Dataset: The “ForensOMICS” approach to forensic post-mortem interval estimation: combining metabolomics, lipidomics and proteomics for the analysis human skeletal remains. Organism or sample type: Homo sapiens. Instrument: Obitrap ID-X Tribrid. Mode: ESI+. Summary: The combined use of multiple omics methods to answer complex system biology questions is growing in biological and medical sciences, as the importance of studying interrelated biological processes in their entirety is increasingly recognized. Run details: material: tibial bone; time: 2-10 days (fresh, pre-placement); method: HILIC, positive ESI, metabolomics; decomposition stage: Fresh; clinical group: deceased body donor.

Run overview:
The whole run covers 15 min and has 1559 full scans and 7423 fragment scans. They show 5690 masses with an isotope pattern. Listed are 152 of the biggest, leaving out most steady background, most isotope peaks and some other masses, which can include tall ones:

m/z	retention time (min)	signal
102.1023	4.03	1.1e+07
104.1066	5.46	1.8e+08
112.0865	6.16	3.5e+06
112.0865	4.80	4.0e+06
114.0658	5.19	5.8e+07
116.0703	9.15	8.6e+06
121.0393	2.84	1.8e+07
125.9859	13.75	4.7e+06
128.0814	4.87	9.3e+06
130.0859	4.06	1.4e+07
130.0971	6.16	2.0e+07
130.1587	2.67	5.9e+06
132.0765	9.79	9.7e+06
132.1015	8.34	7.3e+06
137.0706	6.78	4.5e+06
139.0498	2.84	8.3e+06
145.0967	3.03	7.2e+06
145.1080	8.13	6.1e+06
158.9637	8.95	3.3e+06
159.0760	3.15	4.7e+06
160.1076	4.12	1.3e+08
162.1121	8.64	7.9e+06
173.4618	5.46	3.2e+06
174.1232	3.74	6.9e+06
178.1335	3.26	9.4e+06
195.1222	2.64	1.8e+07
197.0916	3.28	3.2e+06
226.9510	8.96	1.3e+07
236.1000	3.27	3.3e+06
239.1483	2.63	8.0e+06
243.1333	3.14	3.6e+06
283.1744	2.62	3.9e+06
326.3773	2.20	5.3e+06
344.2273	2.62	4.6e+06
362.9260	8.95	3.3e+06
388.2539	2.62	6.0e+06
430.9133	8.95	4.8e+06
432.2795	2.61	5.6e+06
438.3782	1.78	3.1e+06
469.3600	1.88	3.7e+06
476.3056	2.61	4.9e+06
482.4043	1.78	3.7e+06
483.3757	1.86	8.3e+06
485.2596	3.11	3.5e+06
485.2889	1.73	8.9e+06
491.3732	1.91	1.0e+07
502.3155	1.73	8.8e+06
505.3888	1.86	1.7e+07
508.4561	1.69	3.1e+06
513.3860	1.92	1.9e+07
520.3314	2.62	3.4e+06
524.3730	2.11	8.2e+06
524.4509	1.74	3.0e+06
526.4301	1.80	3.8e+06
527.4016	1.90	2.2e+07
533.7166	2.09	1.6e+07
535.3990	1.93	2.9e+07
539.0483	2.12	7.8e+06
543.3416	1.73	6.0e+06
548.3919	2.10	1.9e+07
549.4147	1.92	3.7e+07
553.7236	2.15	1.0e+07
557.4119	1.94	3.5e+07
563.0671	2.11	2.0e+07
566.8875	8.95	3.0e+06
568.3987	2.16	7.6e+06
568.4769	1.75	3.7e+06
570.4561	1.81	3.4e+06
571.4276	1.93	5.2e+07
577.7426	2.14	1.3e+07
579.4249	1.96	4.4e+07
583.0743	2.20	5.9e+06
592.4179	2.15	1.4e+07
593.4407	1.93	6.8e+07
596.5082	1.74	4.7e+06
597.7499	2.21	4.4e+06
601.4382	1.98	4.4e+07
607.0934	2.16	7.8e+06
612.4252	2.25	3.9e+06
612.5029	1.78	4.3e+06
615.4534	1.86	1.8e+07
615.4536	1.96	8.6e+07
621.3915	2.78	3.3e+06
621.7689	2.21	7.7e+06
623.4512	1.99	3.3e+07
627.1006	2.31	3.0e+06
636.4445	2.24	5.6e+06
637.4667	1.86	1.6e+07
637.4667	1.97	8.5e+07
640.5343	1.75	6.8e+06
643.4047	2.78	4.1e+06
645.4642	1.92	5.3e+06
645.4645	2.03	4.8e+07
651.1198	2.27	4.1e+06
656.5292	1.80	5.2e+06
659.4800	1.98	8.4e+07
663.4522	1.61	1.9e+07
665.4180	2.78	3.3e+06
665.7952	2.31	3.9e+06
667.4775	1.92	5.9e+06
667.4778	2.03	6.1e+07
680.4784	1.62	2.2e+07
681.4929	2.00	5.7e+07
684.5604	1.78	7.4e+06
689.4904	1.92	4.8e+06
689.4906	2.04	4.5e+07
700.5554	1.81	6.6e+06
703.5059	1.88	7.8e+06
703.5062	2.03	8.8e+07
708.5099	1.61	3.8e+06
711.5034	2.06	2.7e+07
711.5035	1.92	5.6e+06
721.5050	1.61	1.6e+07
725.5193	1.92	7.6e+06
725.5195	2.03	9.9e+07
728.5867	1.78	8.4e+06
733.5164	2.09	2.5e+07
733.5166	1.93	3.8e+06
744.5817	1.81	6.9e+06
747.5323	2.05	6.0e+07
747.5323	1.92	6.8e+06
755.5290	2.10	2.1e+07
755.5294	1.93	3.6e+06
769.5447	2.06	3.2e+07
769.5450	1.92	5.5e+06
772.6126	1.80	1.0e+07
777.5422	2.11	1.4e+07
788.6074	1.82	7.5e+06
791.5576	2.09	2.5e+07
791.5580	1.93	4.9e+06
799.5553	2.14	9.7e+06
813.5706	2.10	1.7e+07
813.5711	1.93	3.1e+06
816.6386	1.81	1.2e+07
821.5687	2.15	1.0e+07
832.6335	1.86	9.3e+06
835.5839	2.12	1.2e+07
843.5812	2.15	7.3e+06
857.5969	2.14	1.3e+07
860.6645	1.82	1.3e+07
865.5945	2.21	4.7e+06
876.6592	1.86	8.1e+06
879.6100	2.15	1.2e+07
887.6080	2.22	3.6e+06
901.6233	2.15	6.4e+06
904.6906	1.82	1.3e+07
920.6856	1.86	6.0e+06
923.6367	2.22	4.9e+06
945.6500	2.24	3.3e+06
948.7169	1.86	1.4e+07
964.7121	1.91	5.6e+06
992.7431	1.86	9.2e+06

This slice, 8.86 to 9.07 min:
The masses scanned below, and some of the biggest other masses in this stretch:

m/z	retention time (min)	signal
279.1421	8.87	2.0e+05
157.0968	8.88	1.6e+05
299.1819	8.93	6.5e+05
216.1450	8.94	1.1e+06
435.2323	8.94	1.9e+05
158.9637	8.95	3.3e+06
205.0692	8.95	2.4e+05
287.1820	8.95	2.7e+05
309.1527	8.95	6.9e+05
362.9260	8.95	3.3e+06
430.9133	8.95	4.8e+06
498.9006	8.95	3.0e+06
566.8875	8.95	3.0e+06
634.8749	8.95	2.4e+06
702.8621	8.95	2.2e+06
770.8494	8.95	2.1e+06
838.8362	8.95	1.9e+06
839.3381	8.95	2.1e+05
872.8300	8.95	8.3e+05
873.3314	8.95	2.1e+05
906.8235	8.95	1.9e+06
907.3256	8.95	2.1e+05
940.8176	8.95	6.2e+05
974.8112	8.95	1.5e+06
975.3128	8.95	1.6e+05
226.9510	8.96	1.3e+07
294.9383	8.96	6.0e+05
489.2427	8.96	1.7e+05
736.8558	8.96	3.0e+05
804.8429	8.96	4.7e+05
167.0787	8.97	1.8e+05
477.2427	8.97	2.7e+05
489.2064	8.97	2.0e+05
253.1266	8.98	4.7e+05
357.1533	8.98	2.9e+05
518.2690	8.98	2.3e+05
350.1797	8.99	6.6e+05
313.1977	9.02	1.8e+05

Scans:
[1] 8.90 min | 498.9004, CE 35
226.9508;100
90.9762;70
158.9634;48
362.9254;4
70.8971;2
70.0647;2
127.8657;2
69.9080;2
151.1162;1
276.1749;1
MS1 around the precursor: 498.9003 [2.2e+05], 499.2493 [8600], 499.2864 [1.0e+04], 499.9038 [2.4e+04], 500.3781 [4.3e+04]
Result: Reads as salt cluster ion. Estimated probability 0.96.

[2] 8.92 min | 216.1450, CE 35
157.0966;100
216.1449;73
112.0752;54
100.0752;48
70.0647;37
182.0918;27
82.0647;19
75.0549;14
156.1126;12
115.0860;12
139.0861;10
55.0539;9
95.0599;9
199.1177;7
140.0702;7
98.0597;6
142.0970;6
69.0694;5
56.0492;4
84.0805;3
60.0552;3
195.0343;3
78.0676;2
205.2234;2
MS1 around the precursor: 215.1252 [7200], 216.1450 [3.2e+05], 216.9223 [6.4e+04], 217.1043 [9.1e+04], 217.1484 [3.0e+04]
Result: Likely NC(=O)CNC(=O)CCCCN=C(N)N (C8H17N5O2, [M+H]+). Estimated probability 0.71.
Peak assignments: 216.1449: precursor; 199.1177: C8H15N4O2+ loss of NH3; 157.0966: C7H13N2O2+ loss of CH5N3; 156.1126: C7H14N3O+ loss of CH4N2O; 142.0970: C6H12N3O+ loss of C2H6N2O; 139.0861: C7H11N2O+ loss of CH7N3O; 115.0860: C5H11N2O+; 112.0752: C6H10NO+; 100.0752: C5H10NO+; 98.0597: C5H8NO+; 95.0599: C5H7N2+; 82.0647: C5H8N+; 75.0549: C2H7N2O+; 70.0647: C4H8N+; 69.0694: C5H9+; 55.0539: C4H7+
Candidates for C8H17N5O2 [M+H]+, with the chance of each: NC(=O)CNC(=O)CCCCN=C(N)N 0.71; NCC(=O)NC(C=O)CCCN=C(N)N 0.05; something else 0.24

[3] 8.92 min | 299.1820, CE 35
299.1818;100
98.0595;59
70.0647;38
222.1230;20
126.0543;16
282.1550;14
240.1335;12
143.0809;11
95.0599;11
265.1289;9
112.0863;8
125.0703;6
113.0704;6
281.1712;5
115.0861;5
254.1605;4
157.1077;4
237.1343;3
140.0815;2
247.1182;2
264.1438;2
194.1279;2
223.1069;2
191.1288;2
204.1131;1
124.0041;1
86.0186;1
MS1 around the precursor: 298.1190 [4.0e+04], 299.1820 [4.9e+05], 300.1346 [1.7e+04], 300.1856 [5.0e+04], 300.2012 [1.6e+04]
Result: Ion C12H23N6O3+, likely [M+H]+ of C12H22N6O3; structure open. Estimated probability 0.93.
Peak assignments: 299.1818: precursor; 282.1550: C12H20N5O3+ loss of NH3; 281.1712: C12H21N6O2+ loss of H2O; 254.1605: C11H20N5O2+ loss of CH3NO; 240.1335: C11H18N3O3+ loss of CH5N3; 237.1343: C11H17N4O2+ loss of CH6N2O; 222.1230: C11H16N3O2+ loss of CH7N3O; 157.1077: C6H13N4O+; 143.0809: C6H11N2O2+; 140.0815: C6H10N3O+; 126.0543: C6H8NO2+; 125.0703: C6H9N2O+; 115.0861: C5H11N2O+; 113.0704: C5H9N2O+; 112.0863: C5H10N3+; 98.0595: C5H8NO+; 95.0599: C5H7N2+; 70.0647: C4H8N+
Candidates for C12H22N6O3 [M+H]+, with the chance of each: NC(=O)C(CCCN=C(N)N)NC(=O)CN1CCCC1=O (in silico) 0.09; NC(=O)C(CCCN=C(N)N)NC(=O)C1CCCN1C=O (in silico) 0.05; something else 0.86

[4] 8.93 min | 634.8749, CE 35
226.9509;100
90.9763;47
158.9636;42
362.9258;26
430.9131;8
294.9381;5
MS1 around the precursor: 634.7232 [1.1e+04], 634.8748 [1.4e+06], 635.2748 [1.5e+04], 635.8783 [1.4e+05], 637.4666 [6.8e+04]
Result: Reads as salt cluster ion. Estimated probability 0.80.

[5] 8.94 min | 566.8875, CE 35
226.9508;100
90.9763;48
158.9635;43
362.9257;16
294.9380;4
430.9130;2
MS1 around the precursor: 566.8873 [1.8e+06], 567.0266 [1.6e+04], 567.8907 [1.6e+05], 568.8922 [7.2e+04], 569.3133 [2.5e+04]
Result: Reads as salt cluster ion. Estimated probability 0.80.

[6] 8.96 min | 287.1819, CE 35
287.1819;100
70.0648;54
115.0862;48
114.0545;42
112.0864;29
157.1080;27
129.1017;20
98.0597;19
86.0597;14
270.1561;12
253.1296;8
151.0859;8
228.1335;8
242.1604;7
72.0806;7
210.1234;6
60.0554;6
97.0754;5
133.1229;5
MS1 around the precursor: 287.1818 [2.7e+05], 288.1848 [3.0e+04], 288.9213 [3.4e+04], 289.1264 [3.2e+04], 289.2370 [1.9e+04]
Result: Ion C11H23N6O3+, likely [M+H]+ of C11H22N6O3; structure open. Estimated probability 0.99.
Peak assignments: 287.1819: precursor; 242.1604: C10H20N5O2+ loss of CH3NO; 228.1335: C10H18N3O3+ loss of CH5N3; 210.1234: C10H16N3O2+ loss of CH7N3O; 157.1080: C6H13N4O+; 151.0859: C8H11N2O+; 129.1017: C6H13N2O+; 115.0862: C5H11N2O+; 114.0545: C5H8NO2+; 112.0864: C5H10N3+; 98.0597: C5H8NO+; 97.0754: C5H9N2+; 86.0597: C4H8NO+; 72.0806: C4H10N+; 70.0648: C4H8N+

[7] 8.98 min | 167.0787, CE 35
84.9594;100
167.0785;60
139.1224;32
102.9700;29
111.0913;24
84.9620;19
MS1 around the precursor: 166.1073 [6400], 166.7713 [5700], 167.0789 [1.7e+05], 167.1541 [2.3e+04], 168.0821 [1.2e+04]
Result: Reads as inorganic or metal-containing ion. A better scan would help confirm this. Estimated probability 0.78.

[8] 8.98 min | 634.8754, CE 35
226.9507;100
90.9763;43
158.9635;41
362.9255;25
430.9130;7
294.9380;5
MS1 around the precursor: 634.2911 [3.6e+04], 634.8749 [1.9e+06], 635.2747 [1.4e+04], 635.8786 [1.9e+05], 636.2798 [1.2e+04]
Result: Reads as salt cluster ion. Estimated probability 0.80.

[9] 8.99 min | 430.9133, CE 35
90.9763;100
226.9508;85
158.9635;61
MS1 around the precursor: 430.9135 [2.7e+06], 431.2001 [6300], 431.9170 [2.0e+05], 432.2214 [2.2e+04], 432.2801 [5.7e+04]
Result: Reads as salt cluster ion. Estimated probability 0.84.

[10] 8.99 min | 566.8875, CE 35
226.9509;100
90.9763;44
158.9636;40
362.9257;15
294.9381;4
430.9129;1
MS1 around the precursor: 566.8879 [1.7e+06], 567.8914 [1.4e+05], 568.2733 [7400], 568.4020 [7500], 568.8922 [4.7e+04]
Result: Reads as salt cluster ion. Estimated probability 0.80.

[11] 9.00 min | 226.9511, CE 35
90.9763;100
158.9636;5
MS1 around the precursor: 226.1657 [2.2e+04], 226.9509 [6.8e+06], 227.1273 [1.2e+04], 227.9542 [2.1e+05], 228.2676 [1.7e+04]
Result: Reads as salt cluster ion. Estimated probability 0.97.

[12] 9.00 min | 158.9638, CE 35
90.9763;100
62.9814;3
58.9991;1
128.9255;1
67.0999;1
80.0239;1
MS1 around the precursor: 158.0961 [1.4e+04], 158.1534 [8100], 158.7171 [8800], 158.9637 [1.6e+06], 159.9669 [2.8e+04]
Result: Reads as salt cluster ion. Estimated probability 0.65.

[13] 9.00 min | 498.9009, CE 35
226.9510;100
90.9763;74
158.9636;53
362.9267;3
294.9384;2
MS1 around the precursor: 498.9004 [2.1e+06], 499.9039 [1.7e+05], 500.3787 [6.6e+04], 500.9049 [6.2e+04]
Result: Reads as salt cluster ion. Estimated probability 0.96.

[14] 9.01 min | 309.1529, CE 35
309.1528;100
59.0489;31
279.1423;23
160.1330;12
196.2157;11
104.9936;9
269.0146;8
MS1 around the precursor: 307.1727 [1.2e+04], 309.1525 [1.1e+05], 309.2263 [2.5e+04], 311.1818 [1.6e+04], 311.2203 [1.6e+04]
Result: Ion C12H22N4NaO4+, likely [M+Na]+ of C12H22N4O4; structure open. A better scan would help confirm this. Estimated probability 0.79.
Peak assignments: 309.1528: precursor; 279.1423: C11H20N4NaO3+ loss of CH2O; 160.1330: C8H18NO2+; 59.0489: C3H7O+

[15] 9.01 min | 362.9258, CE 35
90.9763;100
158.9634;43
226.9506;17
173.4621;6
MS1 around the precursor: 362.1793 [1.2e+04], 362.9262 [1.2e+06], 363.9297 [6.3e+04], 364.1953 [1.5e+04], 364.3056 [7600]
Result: Reads as salt cluster ion. Estimated probability 0.80.

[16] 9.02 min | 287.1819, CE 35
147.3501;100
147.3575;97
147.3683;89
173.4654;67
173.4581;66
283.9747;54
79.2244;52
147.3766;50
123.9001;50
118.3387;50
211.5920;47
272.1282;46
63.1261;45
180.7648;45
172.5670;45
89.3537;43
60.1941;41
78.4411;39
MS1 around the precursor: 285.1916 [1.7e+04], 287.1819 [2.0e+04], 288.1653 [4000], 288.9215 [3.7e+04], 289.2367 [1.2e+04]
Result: The ion is C11H23N6O3+. A better scan would help confirm this. Much of the strong signal is not assigned to this ion.

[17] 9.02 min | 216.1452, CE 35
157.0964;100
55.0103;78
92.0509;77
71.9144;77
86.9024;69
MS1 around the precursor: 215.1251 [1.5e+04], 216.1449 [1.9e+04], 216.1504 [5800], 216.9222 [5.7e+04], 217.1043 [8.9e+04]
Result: The ion is C8H18N5O2+. A better scan would help confirm this. Much of the strong signal is not assigned to this ion.

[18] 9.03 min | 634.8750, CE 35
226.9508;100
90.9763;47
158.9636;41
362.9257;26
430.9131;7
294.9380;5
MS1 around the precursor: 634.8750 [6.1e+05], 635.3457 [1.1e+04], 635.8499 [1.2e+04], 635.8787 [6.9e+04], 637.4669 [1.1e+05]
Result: Reads as salt cluster ion. Estimated probability 0.80.

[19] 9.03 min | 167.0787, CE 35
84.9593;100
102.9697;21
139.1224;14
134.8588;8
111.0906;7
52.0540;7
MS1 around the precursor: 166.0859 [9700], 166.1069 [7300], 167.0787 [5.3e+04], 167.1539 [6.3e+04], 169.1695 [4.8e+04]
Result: Reads as inorganic or metal-containing ion. A better scan would help confirm this. Estimated probability 0.78. The spectrum may be mixed.

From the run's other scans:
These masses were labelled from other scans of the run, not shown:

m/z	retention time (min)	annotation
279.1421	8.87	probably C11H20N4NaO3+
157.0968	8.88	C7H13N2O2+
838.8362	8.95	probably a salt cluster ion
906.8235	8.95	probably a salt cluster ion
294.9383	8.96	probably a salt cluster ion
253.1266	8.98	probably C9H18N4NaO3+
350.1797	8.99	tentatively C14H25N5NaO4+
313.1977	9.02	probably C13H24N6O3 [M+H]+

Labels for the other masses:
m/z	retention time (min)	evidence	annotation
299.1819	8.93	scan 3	probably C12H22N6O3 [M+H]+
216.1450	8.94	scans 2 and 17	likely NC(=O)CNC(=O)CCCCN=C(N)N, C8H17N5O2 [M+H]+
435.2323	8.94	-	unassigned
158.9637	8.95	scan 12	probably a salt cluster ion
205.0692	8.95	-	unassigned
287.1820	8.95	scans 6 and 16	probably C11H22N6O3 [M+H]+
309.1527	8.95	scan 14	probably C12H22N4O4 [M+Na]+
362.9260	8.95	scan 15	probably a salt cluster ion
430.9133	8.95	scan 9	probably a salt cluster ion
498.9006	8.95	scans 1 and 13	probably a salt cluster ion
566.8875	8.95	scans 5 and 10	probably a salt cluster ion
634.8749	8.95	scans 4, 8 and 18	probably a salt cluster ion
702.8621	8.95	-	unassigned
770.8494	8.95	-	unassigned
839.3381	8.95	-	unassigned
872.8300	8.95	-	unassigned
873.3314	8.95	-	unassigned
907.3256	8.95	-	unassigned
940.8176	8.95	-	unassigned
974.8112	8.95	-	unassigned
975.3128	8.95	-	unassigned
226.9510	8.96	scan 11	probably a salt cluster ion
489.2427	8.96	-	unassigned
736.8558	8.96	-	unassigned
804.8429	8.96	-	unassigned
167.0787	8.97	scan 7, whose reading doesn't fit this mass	unassigned
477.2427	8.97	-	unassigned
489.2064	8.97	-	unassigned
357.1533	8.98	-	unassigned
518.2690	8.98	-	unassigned